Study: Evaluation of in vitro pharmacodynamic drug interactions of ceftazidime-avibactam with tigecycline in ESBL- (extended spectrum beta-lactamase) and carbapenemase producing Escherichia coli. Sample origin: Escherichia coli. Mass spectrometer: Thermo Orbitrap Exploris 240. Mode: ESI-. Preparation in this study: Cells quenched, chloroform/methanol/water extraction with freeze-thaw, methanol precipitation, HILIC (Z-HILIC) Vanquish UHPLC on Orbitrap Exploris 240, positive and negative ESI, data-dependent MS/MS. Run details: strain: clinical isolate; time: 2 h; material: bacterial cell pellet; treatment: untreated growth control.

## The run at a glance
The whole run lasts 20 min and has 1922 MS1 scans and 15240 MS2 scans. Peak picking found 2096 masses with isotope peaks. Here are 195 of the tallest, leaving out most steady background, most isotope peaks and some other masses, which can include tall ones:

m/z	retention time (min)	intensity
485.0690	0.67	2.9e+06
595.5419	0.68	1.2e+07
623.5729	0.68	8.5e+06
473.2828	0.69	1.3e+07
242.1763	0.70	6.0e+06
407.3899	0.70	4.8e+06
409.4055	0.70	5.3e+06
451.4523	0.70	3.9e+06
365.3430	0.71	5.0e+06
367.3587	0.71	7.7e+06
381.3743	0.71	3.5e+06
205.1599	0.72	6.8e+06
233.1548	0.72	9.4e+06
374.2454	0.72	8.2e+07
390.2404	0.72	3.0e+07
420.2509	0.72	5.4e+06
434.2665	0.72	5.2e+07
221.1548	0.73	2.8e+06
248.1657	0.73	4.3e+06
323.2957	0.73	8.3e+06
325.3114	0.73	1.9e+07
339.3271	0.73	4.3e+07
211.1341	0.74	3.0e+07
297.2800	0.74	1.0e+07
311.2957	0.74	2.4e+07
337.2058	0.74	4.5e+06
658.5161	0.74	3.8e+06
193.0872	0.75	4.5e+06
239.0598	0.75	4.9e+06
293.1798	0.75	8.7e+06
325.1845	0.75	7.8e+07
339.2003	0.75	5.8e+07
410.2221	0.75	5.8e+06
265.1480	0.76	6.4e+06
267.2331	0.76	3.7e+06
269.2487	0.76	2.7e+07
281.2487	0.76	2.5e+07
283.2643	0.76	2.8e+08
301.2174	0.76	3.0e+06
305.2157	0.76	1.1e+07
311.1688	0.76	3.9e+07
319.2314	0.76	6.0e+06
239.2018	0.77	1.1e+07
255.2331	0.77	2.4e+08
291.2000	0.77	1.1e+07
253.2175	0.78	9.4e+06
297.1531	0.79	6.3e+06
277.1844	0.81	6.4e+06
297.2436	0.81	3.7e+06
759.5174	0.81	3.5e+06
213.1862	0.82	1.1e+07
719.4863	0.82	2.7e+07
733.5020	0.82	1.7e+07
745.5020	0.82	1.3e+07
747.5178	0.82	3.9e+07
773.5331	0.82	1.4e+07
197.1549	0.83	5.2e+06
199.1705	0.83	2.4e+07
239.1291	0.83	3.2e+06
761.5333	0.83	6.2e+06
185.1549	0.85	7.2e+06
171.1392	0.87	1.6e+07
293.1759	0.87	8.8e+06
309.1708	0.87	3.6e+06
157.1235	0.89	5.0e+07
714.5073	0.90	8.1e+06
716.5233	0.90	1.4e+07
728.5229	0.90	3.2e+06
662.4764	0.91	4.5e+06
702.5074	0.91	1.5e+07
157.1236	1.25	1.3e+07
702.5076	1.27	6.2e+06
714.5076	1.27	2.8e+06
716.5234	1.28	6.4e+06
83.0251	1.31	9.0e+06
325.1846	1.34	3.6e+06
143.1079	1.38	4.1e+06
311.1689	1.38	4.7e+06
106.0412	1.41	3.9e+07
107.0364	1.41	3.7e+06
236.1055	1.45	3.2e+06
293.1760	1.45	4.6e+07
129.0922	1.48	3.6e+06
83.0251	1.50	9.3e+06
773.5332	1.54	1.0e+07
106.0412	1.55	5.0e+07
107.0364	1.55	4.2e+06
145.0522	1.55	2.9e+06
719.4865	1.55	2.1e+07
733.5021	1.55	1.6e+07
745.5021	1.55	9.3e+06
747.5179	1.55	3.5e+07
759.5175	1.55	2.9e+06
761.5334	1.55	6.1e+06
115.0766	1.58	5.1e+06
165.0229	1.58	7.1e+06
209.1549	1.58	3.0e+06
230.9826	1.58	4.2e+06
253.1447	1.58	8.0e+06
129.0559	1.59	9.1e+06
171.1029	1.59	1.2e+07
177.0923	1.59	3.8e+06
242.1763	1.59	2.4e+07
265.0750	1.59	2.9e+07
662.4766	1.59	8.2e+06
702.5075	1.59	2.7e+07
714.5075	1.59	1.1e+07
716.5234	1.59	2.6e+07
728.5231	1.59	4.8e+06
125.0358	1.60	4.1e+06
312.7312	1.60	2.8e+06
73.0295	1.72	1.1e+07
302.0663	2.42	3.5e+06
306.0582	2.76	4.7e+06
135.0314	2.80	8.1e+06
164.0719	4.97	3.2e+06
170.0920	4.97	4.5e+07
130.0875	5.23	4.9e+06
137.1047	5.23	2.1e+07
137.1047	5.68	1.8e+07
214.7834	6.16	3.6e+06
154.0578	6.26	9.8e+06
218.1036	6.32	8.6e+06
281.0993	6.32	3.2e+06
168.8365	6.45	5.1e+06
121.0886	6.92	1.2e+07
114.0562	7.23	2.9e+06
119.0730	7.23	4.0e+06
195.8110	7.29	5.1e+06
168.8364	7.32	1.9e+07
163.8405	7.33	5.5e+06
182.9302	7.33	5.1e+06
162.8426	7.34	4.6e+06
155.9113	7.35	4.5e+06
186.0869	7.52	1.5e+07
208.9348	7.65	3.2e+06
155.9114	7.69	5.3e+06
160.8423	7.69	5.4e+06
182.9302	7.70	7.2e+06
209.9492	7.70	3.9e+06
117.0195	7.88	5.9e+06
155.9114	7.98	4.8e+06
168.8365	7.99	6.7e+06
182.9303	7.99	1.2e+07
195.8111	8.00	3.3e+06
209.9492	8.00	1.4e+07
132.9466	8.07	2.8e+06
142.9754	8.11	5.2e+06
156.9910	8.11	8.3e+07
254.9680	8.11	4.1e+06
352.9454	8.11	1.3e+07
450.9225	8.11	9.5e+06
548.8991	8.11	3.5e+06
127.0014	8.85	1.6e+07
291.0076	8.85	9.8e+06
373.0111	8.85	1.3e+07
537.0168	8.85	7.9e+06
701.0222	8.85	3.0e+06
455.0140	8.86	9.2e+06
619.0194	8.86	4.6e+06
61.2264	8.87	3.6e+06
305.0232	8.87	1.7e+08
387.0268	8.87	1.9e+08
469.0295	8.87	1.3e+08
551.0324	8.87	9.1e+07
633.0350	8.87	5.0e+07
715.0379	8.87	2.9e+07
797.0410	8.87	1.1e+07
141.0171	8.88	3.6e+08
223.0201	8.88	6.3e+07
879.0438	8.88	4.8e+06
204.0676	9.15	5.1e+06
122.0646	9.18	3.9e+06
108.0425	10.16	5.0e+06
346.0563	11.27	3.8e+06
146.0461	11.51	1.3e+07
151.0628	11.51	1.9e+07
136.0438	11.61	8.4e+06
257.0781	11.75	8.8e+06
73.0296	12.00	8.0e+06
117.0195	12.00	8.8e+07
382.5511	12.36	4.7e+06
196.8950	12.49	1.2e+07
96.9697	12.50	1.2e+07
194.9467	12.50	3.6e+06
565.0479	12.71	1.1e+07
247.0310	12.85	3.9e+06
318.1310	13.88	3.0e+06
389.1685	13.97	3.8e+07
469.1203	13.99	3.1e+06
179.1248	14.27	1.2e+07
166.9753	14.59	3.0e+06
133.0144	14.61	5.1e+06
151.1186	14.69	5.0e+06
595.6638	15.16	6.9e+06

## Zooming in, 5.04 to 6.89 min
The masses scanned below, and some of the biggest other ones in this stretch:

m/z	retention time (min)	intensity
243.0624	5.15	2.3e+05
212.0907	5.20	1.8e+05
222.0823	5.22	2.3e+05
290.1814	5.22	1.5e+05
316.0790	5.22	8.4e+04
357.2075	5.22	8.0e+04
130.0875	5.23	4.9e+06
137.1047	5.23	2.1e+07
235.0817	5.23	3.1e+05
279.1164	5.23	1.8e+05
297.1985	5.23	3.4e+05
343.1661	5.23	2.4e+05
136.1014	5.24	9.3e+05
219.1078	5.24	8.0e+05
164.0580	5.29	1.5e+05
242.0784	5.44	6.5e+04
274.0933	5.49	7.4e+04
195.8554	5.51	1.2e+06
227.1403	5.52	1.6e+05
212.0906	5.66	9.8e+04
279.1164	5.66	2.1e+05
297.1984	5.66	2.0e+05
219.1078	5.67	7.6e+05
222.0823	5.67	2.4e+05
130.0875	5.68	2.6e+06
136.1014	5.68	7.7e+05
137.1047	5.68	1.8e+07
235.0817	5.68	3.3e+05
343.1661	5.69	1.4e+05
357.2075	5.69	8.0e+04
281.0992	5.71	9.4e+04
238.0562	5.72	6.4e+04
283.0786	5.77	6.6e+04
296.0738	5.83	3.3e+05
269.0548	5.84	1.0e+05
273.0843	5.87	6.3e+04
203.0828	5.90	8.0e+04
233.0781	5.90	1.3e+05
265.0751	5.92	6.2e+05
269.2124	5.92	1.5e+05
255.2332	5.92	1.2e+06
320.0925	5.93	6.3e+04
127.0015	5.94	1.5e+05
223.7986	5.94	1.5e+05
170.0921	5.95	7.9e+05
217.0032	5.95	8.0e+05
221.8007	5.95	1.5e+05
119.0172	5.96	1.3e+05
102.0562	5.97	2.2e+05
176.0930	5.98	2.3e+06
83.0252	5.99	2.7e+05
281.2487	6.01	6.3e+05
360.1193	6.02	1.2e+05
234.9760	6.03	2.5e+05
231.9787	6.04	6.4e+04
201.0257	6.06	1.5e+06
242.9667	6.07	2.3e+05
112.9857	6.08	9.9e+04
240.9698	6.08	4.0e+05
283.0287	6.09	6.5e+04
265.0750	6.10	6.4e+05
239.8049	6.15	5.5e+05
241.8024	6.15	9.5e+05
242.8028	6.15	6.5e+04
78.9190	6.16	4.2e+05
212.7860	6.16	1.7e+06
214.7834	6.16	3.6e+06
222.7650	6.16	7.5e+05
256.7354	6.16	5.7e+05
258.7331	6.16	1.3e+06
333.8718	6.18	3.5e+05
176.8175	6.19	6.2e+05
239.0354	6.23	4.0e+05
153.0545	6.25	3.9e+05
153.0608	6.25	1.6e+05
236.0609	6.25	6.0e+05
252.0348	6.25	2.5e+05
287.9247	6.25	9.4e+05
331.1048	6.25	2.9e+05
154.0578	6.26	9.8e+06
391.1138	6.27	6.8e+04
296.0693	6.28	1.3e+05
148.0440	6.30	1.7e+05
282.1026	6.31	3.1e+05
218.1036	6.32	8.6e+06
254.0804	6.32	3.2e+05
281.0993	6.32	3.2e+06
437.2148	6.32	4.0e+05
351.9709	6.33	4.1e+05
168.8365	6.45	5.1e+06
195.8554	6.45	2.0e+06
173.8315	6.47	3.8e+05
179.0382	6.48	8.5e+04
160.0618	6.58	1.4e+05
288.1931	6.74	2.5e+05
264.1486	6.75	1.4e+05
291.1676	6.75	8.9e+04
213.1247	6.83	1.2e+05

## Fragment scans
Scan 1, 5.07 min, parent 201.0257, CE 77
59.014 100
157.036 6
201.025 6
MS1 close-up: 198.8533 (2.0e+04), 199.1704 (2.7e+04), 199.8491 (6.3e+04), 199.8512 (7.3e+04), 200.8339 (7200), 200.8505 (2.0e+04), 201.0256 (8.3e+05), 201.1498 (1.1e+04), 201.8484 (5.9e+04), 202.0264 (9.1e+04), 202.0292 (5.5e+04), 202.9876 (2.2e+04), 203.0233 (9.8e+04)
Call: Formula candidates: C5H13O4S2- 0.14. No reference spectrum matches.

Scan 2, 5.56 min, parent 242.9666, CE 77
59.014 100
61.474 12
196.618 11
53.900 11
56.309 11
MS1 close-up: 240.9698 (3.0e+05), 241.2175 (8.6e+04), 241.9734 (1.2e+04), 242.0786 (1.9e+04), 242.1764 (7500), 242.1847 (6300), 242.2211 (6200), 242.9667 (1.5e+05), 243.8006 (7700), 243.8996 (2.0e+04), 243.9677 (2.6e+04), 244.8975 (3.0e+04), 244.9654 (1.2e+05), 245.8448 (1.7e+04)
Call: Ion formula probably C9H8BrO3-. A better scan would help confirm this.
Peaks:
59.014 C2H3O2-
Possible structures for C9H9BrO3 [M-H]- (probability):
(3-bromo-4-hydroxyphenyl)methyl acetate, CC(=O)OCc1ccc(O)c(Br)c1: 0.14
something else: 0.86

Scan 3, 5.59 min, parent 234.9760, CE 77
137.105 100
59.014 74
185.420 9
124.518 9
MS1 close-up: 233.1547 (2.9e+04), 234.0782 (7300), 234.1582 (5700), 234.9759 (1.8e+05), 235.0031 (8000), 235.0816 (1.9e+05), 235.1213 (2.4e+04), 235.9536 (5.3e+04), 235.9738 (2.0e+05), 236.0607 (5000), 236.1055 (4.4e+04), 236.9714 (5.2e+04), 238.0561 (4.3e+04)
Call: Likely inorganic or metal-containing ion. A better scan would help confirm this. The spectrum may be mixed.

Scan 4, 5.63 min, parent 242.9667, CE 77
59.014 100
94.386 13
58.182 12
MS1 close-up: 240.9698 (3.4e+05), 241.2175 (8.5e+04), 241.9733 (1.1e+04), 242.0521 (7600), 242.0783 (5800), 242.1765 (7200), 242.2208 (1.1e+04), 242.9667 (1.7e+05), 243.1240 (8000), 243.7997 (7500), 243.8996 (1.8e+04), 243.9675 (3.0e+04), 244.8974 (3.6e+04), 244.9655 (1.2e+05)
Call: Ion formula probably C9H8BrO3-. A better scan would help confirm this.
Peaks:
59.014 C2H3O2-
Possible structures for C9H9BrO3 [M-H]- (probability):
(3-bromo-4-hydroxyphenyl)methyl acetate, CC(=O)OCc1ccc(O)c(Br)c1: 0.14
something else: 0.86

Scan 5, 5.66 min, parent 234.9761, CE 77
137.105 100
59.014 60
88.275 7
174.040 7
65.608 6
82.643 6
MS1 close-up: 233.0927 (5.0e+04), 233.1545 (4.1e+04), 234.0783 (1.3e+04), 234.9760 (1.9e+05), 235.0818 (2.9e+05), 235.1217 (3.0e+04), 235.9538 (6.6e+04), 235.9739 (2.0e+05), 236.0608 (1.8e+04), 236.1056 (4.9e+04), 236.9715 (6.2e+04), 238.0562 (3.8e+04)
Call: Likely inorganic or metal-containing ion. A better scan would help confirm this. The spectrum may be mixed.

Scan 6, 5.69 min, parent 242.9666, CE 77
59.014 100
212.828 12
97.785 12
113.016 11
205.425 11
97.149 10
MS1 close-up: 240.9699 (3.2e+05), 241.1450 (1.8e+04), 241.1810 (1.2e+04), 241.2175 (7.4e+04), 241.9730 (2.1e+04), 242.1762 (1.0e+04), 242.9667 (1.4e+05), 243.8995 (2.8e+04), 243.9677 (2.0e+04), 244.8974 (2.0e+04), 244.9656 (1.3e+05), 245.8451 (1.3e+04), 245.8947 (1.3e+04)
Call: Ion formula probably C9H8BrO3-.
Peaks:
59.014 C2H3O2-
Possible structures for C9H9BrO3 [M-H]- (probability):
(3-bromo-4-hydroxyphenyl)methyl acetate, CC(=O)OCc1ccc(O)c(Br)c1: 0.26
something else: 0.74

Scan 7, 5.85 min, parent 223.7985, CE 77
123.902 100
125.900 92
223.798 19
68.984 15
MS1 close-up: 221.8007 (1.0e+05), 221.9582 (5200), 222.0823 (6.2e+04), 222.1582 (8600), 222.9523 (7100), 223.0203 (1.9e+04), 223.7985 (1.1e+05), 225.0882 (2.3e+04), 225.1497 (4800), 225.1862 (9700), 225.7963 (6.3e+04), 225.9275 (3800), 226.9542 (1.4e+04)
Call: Likely inorganic or metal-containing ion. A better scan would help confirm this.

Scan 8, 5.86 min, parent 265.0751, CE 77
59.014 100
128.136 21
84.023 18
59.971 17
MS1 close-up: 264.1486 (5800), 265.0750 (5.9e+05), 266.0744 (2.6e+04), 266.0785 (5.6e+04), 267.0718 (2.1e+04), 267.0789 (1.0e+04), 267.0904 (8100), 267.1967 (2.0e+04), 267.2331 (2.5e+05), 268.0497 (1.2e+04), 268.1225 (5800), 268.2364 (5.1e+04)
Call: Ion formula probably C10H17O6S-.
Peaks:
59.014 C2H3O2-

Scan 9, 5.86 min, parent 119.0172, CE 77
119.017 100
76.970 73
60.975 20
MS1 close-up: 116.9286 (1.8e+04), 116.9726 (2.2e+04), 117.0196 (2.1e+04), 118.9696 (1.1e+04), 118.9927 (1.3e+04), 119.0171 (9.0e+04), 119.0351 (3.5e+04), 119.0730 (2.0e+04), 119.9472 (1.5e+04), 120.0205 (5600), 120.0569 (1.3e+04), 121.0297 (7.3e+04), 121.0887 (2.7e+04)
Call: Ion formula probably C4H7O2S-. Likely class: Sulfonyls.
Peaks:
60.975 CHOS-
76.970 CHO2S-
119.017 C4H7O2S- precursor

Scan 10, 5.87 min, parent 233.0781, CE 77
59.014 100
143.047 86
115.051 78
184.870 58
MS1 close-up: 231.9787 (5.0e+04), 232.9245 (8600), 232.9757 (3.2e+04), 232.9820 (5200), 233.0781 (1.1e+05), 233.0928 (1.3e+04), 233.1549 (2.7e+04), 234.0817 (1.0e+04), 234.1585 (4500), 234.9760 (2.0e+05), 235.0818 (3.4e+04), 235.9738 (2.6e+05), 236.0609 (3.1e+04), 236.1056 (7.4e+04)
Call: The ion is C8H13N2O6-.
Peaks:
59.014 C2H3O2-
115.051 C4H7N2O2-
143.047 C5H7N2O3-

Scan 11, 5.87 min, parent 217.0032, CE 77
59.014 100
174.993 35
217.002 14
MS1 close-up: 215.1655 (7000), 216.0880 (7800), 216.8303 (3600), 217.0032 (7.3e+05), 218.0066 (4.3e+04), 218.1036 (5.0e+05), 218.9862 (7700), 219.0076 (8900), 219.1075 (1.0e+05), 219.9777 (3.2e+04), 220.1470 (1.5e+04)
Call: Ion formula probably C4H9O8S-. Another ion of the same compound would help confirm this.
Peaks:
59.014 C2H3O2-
217.002 C4H9O8S- precursor

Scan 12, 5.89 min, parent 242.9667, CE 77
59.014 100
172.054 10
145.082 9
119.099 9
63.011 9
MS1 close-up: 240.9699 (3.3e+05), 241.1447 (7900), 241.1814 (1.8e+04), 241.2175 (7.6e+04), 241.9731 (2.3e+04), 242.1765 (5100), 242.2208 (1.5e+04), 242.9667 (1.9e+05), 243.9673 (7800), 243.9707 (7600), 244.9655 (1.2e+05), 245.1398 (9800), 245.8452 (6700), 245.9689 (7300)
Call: Ion formula probably C9H8BrO3-. A better scan would help confirm this.
Peaks:
59.014 C2H3O2-

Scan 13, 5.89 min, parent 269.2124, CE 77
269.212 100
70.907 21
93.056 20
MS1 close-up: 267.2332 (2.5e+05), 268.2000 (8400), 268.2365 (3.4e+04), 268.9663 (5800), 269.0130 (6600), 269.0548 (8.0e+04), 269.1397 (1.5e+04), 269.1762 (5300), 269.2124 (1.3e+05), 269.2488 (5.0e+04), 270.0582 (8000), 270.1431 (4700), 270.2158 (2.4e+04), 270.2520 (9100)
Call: Ion formula probably C16H29O3-. A better scan would help confirm this. The spectrum may be mixed.

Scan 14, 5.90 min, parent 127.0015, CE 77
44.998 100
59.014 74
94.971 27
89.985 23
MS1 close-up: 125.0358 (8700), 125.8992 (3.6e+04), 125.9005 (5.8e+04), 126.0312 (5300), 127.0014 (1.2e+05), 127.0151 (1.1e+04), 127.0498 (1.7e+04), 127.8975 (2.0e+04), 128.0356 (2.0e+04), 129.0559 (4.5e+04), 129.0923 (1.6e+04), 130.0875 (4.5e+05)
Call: Likely salt cluster ion: C3H4O4Na-. A better scan would help confirm this.

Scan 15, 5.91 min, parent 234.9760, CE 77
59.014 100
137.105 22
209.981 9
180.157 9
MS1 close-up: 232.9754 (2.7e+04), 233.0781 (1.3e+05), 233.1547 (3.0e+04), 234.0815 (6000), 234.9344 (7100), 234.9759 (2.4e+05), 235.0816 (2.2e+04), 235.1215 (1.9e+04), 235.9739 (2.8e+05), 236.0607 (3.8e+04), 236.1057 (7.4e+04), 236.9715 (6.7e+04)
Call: Likely inorganic or metal-containing ion. A better scan would help confirm this.

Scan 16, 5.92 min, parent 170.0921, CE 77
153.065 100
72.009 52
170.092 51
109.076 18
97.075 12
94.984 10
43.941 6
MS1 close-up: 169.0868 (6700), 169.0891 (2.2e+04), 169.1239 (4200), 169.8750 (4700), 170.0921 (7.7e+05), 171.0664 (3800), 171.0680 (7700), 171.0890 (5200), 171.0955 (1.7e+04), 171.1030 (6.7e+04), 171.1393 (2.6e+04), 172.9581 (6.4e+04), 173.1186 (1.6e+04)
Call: Losses from the precursor: NH3 to 153.065. No confident formula. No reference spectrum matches.

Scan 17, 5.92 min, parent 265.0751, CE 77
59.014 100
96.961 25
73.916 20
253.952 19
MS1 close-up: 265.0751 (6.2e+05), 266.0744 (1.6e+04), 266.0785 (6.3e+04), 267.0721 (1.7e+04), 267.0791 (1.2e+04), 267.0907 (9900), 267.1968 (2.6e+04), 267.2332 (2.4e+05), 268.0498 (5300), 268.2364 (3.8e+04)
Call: Ion formula probably C10H17O6S-.
Peaks:
59.014 C2H3O2-
96.961 HO4S-

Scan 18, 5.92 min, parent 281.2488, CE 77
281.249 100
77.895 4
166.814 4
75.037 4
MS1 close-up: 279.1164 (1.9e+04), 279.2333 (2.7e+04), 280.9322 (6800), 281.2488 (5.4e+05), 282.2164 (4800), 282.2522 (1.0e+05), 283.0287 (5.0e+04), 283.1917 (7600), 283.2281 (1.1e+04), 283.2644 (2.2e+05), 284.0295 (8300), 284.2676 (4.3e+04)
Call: The ion is C18H33O2-.

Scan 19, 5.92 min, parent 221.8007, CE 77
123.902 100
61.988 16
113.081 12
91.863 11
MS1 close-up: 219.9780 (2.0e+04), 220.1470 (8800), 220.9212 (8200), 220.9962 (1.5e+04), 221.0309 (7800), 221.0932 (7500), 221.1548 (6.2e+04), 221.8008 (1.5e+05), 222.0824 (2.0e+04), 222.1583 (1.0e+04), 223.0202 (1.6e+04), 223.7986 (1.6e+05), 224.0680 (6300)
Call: Likely inorganic or metal-containing ion.

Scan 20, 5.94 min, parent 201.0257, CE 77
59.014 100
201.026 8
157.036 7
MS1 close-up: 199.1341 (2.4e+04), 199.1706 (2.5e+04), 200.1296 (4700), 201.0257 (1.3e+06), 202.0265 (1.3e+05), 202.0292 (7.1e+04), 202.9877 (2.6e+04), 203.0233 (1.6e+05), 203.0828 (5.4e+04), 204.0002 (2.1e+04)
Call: Formula candidates: C5H13O4S2- 0.09. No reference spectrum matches.

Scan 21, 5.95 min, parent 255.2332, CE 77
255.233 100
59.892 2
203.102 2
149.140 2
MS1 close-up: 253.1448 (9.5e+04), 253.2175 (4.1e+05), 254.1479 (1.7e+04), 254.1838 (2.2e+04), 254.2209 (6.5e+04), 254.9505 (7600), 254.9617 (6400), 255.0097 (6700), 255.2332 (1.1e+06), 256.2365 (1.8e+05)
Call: The ion is C16H31O2-.

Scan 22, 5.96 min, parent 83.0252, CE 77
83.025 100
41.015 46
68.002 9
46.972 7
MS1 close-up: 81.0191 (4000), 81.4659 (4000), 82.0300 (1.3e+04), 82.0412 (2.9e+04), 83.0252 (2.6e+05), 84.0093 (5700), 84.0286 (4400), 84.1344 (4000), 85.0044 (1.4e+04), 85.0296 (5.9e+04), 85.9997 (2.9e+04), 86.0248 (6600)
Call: Likely formula C3H4N2O ([M-H]-, ion C3H3N2O-).
Peaks:
68.002 C2N2O-•
83.025 C3H3N2O- precursor
Possible structures for C3H4N2O [M-H]- (probability):
1,3-Dihydroimidazol-2-one, O=c1[nH]cc[nH]1: 0.28
Cyanoacetamide, N#CCC(N)=O: 0.05
something else: 0.67

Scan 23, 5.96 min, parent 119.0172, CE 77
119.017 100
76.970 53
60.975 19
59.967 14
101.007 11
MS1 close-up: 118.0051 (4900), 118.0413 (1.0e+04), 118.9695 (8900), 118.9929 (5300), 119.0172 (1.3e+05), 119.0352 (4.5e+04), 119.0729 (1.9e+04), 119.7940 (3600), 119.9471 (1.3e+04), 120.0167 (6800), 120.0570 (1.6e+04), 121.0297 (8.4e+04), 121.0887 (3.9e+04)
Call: Ion formula probably C4H7O2S-.
Peaks:
60.975 CHOS-
76.970 CHO2S-
101.007 C4H5OS-
119.017 C4H7O2S- precursor

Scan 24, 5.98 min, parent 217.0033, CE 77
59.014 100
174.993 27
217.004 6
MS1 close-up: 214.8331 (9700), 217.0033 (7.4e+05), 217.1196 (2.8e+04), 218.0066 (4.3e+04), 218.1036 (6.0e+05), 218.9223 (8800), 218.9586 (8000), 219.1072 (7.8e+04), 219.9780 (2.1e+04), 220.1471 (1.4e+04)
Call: Likely formula C3H8O6S ([M+HCOO]-, ion C4H9O8S-). Another ion of the same compound would help confirm this.
Peaks:
59.014 C2H3O2-
217.004 C4H9O8S- precursor

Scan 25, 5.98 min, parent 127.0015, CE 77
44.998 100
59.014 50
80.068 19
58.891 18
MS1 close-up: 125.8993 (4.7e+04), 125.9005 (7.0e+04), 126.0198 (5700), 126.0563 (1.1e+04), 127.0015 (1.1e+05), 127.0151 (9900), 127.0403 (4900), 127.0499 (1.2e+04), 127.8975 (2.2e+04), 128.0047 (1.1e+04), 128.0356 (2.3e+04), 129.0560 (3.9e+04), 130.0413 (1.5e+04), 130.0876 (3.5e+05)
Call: Likely salt cluster ion: C3H4O4Na-. A better scan would help confirm this.

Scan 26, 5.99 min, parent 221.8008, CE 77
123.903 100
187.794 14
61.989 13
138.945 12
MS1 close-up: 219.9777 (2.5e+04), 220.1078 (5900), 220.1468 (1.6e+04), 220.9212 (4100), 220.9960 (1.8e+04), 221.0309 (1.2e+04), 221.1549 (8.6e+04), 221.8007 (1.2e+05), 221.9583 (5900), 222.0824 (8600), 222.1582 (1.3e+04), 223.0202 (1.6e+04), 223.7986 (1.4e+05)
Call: Likely inorganic or metal-containing ion.

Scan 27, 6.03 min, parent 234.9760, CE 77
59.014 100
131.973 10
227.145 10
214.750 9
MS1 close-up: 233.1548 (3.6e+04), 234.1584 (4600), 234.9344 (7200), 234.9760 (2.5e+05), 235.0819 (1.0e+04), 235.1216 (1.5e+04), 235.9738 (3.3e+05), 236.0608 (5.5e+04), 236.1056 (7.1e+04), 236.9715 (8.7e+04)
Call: Likely inorganic or metal-containing ion. A better scan would help confirm this.

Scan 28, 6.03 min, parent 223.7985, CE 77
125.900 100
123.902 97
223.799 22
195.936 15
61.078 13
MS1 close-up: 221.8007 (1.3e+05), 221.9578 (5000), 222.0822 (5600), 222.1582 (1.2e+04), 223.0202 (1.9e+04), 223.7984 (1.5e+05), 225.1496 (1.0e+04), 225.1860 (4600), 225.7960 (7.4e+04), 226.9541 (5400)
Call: Likely inorganic or metal-containing ion. A better scan would help confirm this.

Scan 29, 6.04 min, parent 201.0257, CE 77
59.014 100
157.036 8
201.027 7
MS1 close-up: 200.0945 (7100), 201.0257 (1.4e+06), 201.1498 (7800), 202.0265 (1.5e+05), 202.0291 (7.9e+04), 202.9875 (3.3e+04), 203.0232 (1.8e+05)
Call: Formula candidates: C5H13O4S2- 0.08. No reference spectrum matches.

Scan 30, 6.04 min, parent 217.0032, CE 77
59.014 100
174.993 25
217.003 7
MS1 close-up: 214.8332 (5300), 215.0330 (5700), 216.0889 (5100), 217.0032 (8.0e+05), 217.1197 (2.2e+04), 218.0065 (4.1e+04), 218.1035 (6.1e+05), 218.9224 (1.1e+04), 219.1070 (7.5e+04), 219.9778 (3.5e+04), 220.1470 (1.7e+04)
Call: Ion formula probably C4H9O8S-. Another ion of the same compound would help confirm this.
Peaks:
59.014 C2H3O2-
174.993 C2H7O7S-
217.003 C4H9O8S- precursor

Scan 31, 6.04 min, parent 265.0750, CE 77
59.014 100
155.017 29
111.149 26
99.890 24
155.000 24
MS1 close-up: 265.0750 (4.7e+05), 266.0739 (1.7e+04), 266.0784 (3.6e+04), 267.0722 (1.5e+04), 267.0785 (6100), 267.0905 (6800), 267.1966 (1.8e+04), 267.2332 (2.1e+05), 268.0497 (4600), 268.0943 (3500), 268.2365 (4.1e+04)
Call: Ion formula probably C10H17O6S-. A better scan would help confirm this.
Peaks:
59.014 C2H3O2-
155.017 C7H7O2S-

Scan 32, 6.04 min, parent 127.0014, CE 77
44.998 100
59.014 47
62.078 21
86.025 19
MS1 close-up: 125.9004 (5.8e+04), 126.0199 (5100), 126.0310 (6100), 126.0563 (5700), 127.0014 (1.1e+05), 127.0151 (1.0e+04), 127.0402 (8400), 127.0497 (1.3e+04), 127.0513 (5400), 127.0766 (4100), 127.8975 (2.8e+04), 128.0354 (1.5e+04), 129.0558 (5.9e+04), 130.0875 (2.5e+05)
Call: Likely salt cluster ion: C3H4O4Na-. A better scan would help confirm this.

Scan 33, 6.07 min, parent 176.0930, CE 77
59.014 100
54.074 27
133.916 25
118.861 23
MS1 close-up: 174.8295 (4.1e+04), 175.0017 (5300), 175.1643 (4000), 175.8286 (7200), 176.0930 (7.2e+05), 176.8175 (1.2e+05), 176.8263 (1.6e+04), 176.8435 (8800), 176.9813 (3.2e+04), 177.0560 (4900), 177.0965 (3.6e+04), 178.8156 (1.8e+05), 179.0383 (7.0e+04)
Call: The ion is C7H14NO4-.
Peaks:
59.014 C2H3O2-

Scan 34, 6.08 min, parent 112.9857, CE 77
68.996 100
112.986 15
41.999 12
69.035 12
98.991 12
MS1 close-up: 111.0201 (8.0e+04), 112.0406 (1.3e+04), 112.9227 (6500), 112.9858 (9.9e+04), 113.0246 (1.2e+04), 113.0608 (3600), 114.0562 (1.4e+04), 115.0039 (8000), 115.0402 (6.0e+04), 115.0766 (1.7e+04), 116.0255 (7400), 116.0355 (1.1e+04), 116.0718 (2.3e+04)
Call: Likely formula C2HF3O2 ([M-H]-, ion C2F3O2-).
Peaks:
68.996 CF3-
112.986 C2F3O2- precursor
Possible structures for C2HF3O2 [M-H]- (probability):
Trifluoroacetic acid, O=C(O)C(F)(F)F: 0.49
2,2-difluoro-2-hydroxyacetyl fluoride, O=C(F)C(O)(F)F: 0.10
difluoromethyl carbonofluoridate, O=C(F)OC(F)F: 0.05
something else: 0.36

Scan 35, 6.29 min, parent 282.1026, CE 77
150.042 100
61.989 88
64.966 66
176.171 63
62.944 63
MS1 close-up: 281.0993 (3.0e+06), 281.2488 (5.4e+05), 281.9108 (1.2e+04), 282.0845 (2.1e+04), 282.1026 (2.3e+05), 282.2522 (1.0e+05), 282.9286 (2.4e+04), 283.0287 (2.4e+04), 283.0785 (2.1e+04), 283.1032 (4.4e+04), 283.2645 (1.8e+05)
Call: Ion formula probably C9H17N2O8-. What was isolated is the M+1 isotope of that ion.

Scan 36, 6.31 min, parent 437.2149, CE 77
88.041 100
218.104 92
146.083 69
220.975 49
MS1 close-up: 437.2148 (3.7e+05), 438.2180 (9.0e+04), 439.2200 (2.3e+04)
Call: The ion is C18H33N2O10-.
Peaks:
88.041 C3H6NO2-
146.083 C6H12NO3-
218.104 C9H16NO5-

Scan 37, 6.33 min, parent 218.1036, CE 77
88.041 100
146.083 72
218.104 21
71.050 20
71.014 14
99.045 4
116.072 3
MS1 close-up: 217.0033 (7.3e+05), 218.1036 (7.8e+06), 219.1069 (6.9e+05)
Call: [M-H]-, C9H17NO5, CC(C)(CO)C(O)C(=O)NCCC(=O)O, pantothenic acid [level 2] Regioisomers cannot be ruled out by MS2.
Peaks:
71.014 C3H3O2-
71.050 C4H7O- from *C(C)(C)CO
88.041 C3H6NO2-
99.045 C5H7O2-
116.072 C5H10NO2-
146.083 C6H12NO3- from *NC(=O)C(O)C(C)(C)CO
218.104 C9H16NO5- precursor

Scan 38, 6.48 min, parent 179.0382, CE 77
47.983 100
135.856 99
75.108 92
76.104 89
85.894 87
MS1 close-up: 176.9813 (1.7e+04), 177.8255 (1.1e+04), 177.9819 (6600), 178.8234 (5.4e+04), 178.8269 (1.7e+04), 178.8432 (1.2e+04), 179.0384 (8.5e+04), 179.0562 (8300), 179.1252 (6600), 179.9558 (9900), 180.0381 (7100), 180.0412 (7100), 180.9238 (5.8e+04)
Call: Likely inorganic or metal-containing ion. The spectrum may be mixed.

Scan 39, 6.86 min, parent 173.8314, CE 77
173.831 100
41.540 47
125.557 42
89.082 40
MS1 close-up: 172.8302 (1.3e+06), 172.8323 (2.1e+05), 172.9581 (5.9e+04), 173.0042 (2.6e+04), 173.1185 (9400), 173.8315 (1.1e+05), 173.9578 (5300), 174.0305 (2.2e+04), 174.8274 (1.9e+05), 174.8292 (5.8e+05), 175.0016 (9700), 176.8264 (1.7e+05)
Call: Likely inorganic or metal-containing ion. A better scan would help confirm this.

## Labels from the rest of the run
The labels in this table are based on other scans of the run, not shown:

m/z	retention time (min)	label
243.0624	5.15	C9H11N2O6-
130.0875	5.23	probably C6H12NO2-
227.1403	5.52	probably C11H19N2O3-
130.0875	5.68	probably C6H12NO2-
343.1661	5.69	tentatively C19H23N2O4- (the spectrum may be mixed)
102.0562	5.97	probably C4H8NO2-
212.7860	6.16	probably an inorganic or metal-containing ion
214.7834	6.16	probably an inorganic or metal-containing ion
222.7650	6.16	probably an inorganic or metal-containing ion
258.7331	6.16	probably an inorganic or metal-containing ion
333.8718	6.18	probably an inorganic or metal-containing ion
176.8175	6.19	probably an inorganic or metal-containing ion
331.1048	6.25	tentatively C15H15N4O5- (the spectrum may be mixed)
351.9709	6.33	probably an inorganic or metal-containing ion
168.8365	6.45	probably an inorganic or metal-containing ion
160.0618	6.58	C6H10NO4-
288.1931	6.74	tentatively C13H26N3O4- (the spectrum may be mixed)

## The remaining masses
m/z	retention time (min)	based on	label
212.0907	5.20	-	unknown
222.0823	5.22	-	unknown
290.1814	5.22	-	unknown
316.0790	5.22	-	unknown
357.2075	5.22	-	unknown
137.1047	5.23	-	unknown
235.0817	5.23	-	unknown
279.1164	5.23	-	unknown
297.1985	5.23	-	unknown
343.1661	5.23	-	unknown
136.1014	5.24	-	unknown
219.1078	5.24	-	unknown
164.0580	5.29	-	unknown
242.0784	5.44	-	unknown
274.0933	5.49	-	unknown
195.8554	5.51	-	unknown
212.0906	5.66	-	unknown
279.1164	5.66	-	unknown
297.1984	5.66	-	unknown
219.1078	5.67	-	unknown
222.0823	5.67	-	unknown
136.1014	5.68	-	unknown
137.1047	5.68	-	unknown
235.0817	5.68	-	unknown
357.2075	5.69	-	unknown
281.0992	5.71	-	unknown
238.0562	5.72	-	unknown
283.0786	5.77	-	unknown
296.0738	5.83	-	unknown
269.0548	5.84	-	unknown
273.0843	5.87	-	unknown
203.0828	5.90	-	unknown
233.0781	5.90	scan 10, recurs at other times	C8H13N2O6- (perhaps background, or a peak's tail)
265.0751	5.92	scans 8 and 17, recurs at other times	tentatively C10H17O6S- (perhaps background, or a peak's tail)
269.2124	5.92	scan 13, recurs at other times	tentatively C16H29O3- (the spectrum may be mixed) (perhaps background, or a peak's tail)
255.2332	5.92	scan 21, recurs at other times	probably C16H31O2- (perhaps background, or a peak's tail)
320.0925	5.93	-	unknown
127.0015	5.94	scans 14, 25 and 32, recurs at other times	probably a salt cluster ion (perhaps background, or a peak's tail)
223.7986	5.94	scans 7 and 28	probably an inorganic or metal-containing ion
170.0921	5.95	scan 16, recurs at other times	unknown (perhaps background, or a peak's tail)
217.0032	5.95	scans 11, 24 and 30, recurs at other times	probably C3H8O6S [M+HCOO]- (perhaps background, or a peak's tail)
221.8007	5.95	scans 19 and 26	probably an inorganic or metal-containing ion
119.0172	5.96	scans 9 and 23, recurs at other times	tentatively C4H7O2S- (perhaps background, or a peak's tail)
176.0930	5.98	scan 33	C7H14NO4-
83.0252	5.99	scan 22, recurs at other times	probably C3H4N2O [M-H]- (perhaps background, or a peak's tail)
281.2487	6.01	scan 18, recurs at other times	probably C18H33O2- (perhaps background, or a peak's tail)
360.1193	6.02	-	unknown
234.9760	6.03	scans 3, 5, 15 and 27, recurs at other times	probably an inorganic or metal-containing ion (perhaps background, or a peak's tail)
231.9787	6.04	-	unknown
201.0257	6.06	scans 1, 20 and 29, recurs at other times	unknown (perhaps background, or a peak's tail)
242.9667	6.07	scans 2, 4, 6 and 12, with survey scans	probably an isotope peak of 240.9698, and not the ion that its scan alone suggests
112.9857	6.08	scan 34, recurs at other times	probably C2HF3O2 [M-H]- (perhaps background, or a peak's tail)
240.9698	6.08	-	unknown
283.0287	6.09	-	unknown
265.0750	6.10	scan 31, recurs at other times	tentatively C10H17O6S- (perhaps background, or a peak's tail)
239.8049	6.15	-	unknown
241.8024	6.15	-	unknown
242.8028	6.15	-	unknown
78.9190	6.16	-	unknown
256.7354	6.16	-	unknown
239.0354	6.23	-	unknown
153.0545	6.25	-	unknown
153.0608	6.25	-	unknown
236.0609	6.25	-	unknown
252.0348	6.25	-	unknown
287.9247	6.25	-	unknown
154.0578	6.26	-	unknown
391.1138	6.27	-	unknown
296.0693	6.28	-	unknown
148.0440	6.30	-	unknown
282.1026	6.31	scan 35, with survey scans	probably an isotope peak of 281.0993
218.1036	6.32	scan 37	putatively pantothenic acid, C9H17NO5 [M-H]-
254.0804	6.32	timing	probably [M+Cl]- of the molecule that gives 218.1036 (putatively pantothenic acid)
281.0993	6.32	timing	probably [M+NO3]- of the molecule that gives 218.1036 (putatively pantothenic acid)
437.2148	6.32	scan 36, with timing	probably [2M-H]- of the molecule that gives 218.1036 (putatively pantothenic acid)
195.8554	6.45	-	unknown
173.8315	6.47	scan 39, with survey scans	probably an isotope peak of 170.8335
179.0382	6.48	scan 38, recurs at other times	probably an inorganic or metal-containing ion (perhaps background, or a peak's tail)
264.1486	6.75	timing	probably [M+Cl]- of the molecule that gives 288.1931 (tentatively C11H23N3O2)
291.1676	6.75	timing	probably [M+NO3]- of the molecule that gives 288.1931 (tentatively C11H23N3O2)
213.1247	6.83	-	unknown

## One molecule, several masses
- At 6.32 min, 4 masses probably come from one molecule, putatively pantothenic acid (C9H17NO5): 218.1036 [M-H]-, 254.0804 [M+Cl]-, 281.0993 [M+NO3]- and 437.2148 [2M-H]-.
- At 6.74 min, 3 masses probably come from one molecule, C11H23N3O2: 288.1931 [M+CH3COO]-, 264.1486 [M+Cl]- and 291.1676 [M+NO3]-.